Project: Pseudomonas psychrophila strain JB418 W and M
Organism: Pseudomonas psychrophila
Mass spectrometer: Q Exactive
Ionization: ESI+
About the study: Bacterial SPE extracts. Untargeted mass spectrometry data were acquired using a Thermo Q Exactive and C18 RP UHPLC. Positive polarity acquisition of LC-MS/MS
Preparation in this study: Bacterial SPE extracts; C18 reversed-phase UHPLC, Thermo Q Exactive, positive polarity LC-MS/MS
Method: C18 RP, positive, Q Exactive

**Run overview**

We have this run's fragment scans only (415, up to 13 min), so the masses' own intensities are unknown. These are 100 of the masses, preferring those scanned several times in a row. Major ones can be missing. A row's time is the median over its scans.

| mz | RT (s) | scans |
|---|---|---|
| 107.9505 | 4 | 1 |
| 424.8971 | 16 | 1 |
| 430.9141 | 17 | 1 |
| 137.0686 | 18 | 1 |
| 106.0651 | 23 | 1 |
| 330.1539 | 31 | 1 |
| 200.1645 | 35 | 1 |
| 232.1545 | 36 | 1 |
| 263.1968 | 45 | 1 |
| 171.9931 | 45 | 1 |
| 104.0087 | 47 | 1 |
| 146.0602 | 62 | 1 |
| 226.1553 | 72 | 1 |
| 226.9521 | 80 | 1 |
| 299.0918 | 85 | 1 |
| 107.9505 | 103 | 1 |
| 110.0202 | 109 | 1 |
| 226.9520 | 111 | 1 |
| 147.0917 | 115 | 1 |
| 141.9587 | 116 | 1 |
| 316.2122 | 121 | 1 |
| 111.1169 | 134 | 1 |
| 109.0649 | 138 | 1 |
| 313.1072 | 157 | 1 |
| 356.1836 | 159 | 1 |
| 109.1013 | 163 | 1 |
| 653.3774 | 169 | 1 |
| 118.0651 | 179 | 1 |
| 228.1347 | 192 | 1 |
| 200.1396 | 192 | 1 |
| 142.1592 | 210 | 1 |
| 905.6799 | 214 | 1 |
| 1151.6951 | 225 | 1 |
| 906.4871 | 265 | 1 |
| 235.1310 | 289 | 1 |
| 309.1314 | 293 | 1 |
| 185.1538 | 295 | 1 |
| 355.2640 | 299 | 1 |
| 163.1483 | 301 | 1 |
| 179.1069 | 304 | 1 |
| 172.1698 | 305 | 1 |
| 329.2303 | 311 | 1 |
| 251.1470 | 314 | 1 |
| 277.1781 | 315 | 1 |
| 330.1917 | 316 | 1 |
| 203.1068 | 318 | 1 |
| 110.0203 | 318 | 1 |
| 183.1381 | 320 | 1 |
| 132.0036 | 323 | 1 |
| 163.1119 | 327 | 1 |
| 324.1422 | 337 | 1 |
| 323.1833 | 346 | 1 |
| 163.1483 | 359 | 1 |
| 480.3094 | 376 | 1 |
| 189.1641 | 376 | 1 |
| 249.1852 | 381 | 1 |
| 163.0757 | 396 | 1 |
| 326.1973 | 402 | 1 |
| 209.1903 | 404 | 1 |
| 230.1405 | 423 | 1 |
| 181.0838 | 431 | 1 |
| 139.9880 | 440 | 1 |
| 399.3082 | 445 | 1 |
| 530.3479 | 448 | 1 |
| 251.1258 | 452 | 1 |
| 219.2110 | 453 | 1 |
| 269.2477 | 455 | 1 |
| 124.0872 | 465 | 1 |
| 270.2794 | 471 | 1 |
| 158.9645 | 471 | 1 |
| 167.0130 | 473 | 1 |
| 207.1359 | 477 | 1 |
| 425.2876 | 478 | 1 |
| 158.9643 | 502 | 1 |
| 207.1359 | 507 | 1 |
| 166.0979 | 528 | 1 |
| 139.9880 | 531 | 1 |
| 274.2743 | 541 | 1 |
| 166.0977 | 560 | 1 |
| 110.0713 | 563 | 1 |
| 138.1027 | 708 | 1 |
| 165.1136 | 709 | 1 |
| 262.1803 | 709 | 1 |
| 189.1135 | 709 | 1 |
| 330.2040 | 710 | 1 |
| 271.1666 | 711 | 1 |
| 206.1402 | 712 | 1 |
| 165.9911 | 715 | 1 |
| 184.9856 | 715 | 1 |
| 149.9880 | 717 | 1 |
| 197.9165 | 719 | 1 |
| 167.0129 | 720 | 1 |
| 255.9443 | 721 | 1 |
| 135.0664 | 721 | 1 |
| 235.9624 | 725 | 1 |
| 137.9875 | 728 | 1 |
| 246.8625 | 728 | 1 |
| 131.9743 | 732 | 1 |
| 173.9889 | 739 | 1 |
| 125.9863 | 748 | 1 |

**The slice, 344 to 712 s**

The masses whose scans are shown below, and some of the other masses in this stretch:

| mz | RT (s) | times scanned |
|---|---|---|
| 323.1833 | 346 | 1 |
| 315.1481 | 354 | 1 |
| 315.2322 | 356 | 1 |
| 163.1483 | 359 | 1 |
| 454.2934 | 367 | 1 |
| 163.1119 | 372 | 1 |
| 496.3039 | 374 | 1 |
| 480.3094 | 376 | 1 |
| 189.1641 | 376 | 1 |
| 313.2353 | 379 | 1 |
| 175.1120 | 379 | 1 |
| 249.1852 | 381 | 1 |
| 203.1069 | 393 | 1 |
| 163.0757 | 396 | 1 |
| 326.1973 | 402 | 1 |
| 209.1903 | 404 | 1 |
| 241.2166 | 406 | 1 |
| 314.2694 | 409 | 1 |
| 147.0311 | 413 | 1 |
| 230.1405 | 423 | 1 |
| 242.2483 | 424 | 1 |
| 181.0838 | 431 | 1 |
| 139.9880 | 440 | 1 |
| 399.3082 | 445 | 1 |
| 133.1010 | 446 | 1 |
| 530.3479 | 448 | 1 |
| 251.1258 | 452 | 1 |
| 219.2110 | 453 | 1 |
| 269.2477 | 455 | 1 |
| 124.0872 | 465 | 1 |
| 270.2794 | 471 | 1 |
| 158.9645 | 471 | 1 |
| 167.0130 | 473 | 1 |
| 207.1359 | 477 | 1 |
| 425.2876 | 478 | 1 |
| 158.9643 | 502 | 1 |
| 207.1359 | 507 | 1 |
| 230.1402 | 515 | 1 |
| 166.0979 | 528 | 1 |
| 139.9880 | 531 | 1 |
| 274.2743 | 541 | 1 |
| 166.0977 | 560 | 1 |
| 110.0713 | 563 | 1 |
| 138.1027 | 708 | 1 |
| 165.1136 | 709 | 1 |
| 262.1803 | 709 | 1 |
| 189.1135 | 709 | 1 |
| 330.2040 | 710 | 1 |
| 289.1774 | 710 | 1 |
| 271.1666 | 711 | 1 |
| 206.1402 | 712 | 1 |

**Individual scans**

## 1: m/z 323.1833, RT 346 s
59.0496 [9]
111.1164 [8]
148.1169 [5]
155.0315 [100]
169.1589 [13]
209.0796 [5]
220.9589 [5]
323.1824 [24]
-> Ion formula probably C16H28NaO5+. Confidence 0.66.
Peaks:
- 59.0496: C3H7O+
- 111.1164: C8H15+
- 155.0315: C5H8NaO4+
- 169.1589: C11H21O+
- 209.0796: C9H14NaO4+
- 323.1824: C16H28NaO5+ (precursor)

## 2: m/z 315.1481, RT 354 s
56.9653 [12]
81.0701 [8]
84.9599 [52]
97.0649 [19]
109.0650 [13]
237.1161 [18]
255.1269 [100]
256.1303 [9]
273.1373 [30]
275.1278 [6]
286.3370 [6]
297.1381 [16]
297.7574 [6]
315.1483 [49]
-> Losses from the precursor: H2O to 297.1381, C2H2O to 273.1373, C2H4O2 to 255.1269. By mass alone: 109.0650 C7H9O+, 97.0649 C6H9O+, 81.0701 C6H9+.

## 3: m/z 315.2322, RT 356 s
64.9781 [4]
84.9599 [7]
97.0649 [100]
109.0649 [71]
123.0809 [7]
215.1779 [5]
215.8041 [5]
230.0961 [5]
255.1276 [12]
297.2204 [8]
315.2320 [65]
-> Likely progesterone, CC(=O)C1CCC2C3CCC4=CC(=O)CCC4(C)C3CCC12C (C21H30O2, [M+H]+). Confidence 0.88. Likely class: Steroids and steroid derivatives.
Ranked candidates for C21H30O2 [M+H]+:
- progesterone, CC(=O)C1CCC2C3CCC4=CC(=O)CCC4(C)C3CCC12C: 0.88
- none of these: 0.12
Peaks:
- 97.0649: C6H9O+
- 109.0649: C7H9O+
- 123.0809: C8H11O+
- 315.2320: C21H31O2+ (precursor)

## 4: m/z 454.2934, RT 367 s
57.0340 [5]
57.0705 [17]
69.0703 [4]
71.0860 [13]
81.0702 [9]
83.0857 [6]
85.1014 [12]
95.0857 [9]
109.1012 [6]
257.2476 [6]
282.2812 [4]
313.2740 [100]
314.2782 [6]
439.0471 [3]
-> Fragments are those of a lysophosphatidylethanolamine. Mass fits LPE 16:0, C21H44NO7P, as [M+H]+.
Peaks:
- 57.0340: C3H5O+
- 57.0705: C4H9+
- 69.0703: C5H9+
- 71.0860: C5H11+
- 81.0702: C6H9+
- 83.0857: C6H11+
- 85.1014: C6H13+
- 95.0857: C7H11+
- 109.1012: C8H13+
- 257.2476: C16H33O2+
- 313.2740: C19H37O3+

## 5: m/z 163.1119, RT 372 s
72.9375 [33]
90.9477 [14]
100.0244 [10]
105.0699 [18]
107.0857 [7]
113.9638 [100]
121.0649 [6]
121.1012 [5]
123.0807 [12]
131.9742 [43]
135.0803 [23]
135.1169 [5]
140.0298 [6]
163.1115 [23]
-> Ion formula probably C11H15O+. The call may need more than this one scan. Some main peaks are unassigned, so the spectrum may be mixed.

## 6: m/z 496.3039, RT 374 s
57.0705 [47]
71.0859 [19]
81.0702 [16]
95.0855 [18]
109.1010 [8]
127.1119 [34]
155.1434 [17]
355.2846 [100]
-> Composition C23H47NO8P+; not identified further. Confidence 1.00. Likely class: Glycerophospholipids.
Peaks:
- 57.0705: C4H9+
- 71.0859: C5H11+
- 81.0702: C6H9+
- 95.0855: C7H11+
- 109.1010: C8H13+
- 127.1119: C8H15O+
- 155.1434: C10H19O+
- 355.2846: C21H39O4+

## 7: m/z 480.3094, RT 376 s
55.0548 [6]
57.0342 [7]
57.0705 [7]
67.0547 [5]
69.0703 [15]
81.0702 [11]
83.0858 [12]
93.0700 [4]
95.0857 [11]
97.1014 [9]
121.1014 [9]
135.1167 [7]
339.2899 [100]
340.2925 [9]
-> Level 3: LPE 18:1 | C23H46NO7P | [M+H]+. Double-bond position and branching are not determined.
Peaks:
- 55.0548: C4H7+
- 57.0342: C3H5O+
- 57.0705: C4H9+
- 67.0547: C5H7+
- 69.0703: C5H9+
- 81.0702: C6H9+
- 83.0858: C6H11+
- 93.0700: C7H9+
- 95.0857: C7H11+
- 97.1014: C7H13+
- 121.1014: C9H13+
- 135.1167: C10H15+
- 339.2899: C21H39O3+

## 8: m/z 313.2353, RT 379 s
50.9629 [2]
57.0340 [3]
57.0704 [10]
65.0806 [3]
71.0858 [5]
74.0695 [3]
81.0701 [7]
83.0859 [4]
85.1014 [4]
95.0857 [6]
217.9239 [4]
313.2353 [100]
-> By mass alone: 95.0857 C7H11+, 85.1014 C6H13+, 83.0859 C6H11+, 81.0701 C6H9+, 71.0858 C5H11+, 57.0704 C4H9+, 57.0340 C3H5O+. Tentative formulas, best first: C16H34NaO4+, score 0.25.

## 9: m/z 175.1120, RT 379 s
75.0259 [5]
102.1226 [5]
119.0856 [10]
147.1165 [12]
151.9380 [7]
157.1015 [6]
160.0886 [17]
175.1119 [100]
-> Composition C12H15O+; not identified further. Confidence 1.00.
Peaks:
- 119.0856: C9H11+ loss of C3H4O
- 147.1165: C11H15+ loss of CO
- 157.1015: C12H13+ loss of H2O
- 160.0886: C11H12O+•
- 175.1119: C12H15O+ (precursor)

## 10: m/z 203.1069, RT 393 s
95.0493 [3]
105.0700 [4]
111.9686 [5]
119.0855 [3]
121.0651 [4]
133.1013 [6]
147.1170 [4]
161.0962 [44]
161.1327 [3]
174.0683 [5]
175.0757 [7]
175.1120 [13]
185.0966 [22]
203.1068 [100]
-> Composition C13H15O2+; not identified further. Confidence 0.97.
Peaks:
- 95.0493: C6H7O+
- 105.0700: C8H9+ loss of C5H6O2
- 119.0855: C9H11+ loss of C4H4O2
- 121.0651: C8H9O+ loss of C5H6O
- 133.1013: C10H13+ loss of C3H2O2
- 147.1170: C11H15+ loss of C2O2
- 161.0962: C11H13O+ loss of C2H2O
- 174.0683: C11H10O2+•
- 175.0757: C11H11O2+ loss of C2H4
- 175.1120: C12H15O+ loss of CO
- 185.0966: C13H13O+ loss of H2O
- 203.1068: C13H15O2+ (precursor)

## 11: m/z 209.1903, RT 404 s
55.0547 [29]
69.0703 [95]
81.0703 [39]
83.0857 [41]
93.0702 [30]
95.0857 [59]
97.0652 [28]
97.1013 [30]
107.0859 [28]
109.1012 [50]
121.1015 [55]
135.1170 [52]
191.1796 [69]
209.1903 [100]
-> Composition C14H25O+; not identified further. Confidence 1.00. Likely class: Fatty Acyls.
Peaks:
- 55.0547: C4H7+
- 69.0703: C5H9+
- 81.0703: C6H9+
- 83.0857: C6H11+
- 93.0702: C7H9+
- 95.0857: C7H11+
- 97.0652: C6H9O+
- 97.1013: C7H13+
- 107.0859: C8H11+
- 109.1012: C8H13+
- 121.1015: C9H13+ loss of C5H12O
- 135.1170: C10H15+ loss of C4H10O
- 191.1796: C14H23+ loss of H2O
- 209.1903: C14H25O+ (precursor)

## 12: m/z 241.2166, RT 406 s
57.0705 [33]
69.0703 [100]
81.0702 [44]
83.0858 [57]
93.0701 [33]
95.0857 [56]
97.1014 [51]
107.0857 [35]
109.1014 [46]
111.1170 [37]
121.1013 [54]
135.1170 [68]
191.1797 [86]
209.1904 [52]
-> Ion C15H29O2+, likely [M+H]+ of C15H28O2; structure open. Confidence 0.77. Likely class: Fatty Acyls.
Peaks:
- 57.0705: C4H9+
- 69.0703: C5H9+
- 81.0702: C6H9+
- 83.0858: C6H11+
- 93.0701: C7H9+
- 95.0857: C7H11+
- 97.1014: C7H13+
- 107.0857: C8H11+
- 109.1014: C8H13+
- 111.1170: C8H15+
- 121.1013: C9H13+
- 191.1797: C14H23+
- 209.1904: C14H25O+ loss of CH4O

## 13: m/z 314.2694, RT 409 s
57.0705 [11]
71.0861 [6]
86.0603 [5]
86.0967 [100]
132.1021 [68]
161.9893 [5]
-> Ion C18H36NO3+, likely [M+H]+ of C18H35NO3; structure open. Confidence 0.98. Likely class: Carboxylic acids and derivatives.
Peaks:
- 57.0705: C4H9+
- 71.0861: C5H11+
- 86.0603: C4H8NO+
- 86.0967: C5H12N+
- 132.1021: C6H14NO2+

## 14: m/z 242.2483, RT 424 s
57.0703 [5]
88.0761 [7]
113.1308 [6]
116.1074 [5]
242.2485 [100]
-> Ion C15H32NO+, likely [M+H]+ of C15H31NO; structure open. Confidence 0.90.
Peaks:
- 57.0703: C4H9+
- 88.0761: C4H10NO+
- 116.1074: C6H14NO+
- 242.2485: C15H32NO+ (precursor)

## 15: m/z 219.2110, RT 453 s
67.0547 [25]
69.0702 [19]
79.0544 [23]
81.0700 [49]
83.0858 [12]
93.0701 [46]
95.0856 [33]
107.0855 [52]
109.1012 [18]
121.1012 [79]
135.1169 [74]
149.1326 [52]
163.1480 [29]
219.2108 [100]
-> Composition C16H27+; not identified further. Confidence 1.00.
Peaks:
- 67.0547: C5H7+
- 69.0702: C5H9+
- 79.0544: C6H7+
- 81.0700: C6H9+
- 83.0858: C6H11+
- 93.0701: C7H9+
- 95.0856: C7H11+
- 107.0855: C8H11+
- 109.1012: C8H13+
- 121.1012: C9H13+ loss of C7H14
- 135.1169: C10H15+ loss of C6H12
- 149.1326: C11H17+ loss of C5H10
- 163.1480: C12H19+ loss of C4H8
- 219.2108: C16H27+ (precursor)

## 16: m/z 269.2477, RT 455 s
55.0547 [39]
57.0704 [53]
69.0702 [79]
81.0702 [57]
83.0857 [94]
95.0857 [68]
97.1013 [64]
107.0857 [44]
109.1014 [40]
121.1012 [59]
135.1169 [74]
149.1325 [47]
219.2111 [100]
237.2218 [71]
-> Composition C17H33O2+; not identified further. Confidence 1.00. Likely class: Fatty Acyls.
Ranked candidates for C17H34O3 [M+H-H2O]+:
- methyl 7-hydroxyhexadecanoate, CCCCCCCCCC(O)CCCCCC(=O)OC: 0.07
- methyl 10-hydroxyhexadecanoate, CCCCCCC(O)CCCCCCCCC(=O)OC: 0.07
- methyl 8-hydroxyhexadecanoate, CCCCCCCCC(O)CCCCCCC(=O)OC: 0.06
- methyl 6-hydroxyhexadecanoate, CCCCCCCCCCC(O)CCCCC(=O)OC: 0.05
- methyl 9-hydroxyhexadecanoate, CCCCCCCC(O)CCCCCCCC(=O)OC: 0.03
- none of these: 0.72
Peaks:
- 55.0547: C4H7+
- 57.0704: C4H9+
- 69.0702: C5H9+
- 81.0702: C6H9+
- 83.0857: C6H11+
- 95.0857: C7H11+
- 97.1013: C7H13+
- 107.0857: C8H11+
- 109.1014: C8H13+
- 121.1012: C9H13+
- 135.1169: C10H15+
- 219.2111: C16H27+
- 237.2218: C16H29O+ loss of CH4O

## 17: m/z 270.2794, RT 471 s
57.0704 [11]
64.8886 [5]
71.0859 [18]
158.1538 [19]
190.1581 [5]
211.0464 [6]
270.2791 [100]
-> Ion C17H36NO+, likely [M+H]+ of C17H35NO; structure open. Confidence 0.95.
Ranked candidates for C17H35NO [M+H]+:
- N,N-bis(2-ethylhexyl)formamide, CCCCC(CC)CN(C=O)CC(CC)CCCC: 0.28
- N,N-dioctylformamide, CCCCCCCCN(C=O)CCCCCCCC: 0.06
- N-octylnonanamide, CCCCCCCCNC(=O)CCCCCCCC: 0.04
- none of these: 0.62
Peaks:
- 57.0704: C4H9+
- 71.0859: C5H11+
- 158.1538: C9H20NO+
- 270.2791: C17H36NO+ (precursor)

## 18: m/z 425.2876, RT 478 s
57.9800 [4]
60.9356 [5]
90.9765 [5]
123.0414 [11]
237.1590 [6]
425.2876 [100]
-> Ion formula probably C22H42NaO6+.

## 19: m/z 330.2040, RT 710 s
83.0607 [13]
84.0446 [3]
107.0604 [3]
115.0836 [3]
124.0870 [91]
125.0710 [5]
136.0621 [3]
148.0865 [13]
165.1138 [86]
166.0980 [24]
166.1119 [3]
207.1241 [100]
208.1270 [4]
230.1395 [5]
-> Composition C16H24N7O+; not identified further. This ion alone may not settle the call. Confidence 0.90.
Peaks:
- 83.0607: C4H7N2+
- 124.0870: C6H10N3+
- 125.0710: C6H9N2O+
- 148.0865: C8H10N3+
- 165.1138: C8H13N4+
- 166.0980: C8H12N3O+
- 207.1241: C10H15N4O+
- 230.1395: C12H16N5+

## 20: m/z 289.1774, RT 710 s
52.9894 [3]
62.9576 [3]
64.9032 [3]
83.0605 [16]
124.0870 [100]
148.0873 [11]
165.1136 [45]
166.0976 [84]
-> Ion C14H21N6O+, likely [M+H]+ of C14H20N6O; structure open. Confidence 0.94.
Peaks:
- 83.0605: C4H7N2+
- 124.0870: C6H10N3+
- 148.0873: C8H10N3+
- 165.1136: C8H13N4+
- 166.0976: C8H12N3O+

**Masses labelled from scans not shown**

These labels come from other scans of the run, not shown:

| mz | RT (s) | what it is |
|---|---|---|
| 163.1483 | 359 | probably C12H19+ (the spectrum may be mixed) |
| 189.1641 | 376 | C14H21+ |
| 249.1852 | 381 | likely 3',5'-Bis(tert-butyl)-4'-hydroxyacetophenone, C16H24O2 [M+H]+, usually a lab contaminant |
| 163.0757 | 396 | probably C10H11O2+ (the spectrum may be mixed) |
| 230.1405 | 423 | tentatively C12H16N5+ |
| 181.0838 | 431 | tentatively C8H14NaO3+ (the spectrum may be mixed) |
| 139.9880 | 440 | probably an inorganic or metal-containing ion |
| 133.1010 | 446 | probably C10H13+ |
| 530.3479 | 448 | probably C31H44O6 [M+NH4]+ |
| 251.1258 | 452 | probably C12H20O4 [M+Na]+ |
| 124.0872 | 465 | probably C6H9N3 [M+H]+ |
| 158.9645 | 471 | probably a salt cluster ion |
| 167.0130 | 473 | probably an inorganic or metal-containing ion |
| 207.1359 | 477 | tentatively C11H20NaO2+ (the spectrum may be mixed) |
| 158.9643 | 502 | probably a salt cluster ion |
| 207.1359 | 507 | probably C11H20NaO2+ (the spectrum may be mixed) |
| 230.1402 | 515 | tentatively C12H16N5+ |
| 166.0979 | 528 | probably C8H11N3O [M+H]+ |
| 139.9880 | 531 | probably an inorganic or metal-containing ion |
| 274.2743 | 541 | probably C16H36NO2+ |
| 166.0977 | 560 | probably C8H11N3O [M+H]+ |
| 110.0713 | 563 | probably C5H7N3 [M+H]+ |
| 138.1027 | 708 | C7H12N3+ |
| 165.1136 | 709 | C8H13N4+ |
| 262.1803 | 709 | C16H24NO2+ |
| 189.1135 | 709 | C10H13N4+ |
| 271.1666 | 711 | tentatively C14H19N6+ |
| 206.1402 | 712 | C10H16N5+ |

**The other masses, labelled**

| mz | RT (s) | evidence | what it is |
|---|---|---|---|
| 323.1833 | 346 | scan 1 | tentatively C16H28NaO5+ |
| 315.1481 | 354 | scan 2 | unknown |
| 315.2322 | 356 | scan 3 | likely progesterone, C21H30O2 [M+H]+ |
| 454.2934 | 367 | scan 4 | LPE 16:0, C21H44NO7P [M+H]+ |
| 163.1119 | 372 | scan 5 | tentatively C11H15O+ (the spectrum may be mixed) |
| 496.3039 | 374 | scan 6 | C23H47NO8P+ |
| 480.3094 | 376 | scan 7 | LPE 18:1, C23H46NO7P [M+H]+ |
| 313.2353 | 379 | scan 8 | unknown |
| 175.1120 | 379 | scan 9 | C12H15O+ |
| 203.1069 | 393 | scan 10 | C13H15O2+ |
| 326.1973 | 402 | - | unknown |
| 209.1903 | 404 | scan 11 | C14H25O+ |
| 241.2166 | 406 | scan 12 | probably C15H28O2 [M+H]+ |
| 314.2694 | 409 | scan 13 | probably C18H35NO3 [M+H]+ |
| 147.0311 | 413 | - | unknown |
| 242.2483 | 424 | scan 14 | probably C15H31NO [M+H]+ |
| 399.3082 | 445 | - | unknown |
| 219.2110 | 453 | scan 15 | C16H27+ |
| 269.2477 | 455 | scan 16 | C17H33O2+ |
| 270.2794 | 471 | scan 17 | probably C17H35NO [M+H]+ |
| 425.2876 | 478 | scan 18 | tentatively C22H42NaO6+ |
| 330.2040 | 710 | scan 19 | probably C16H24N7O+ |
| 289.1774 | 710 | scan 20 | probably C14H20N6O [M+H]+ |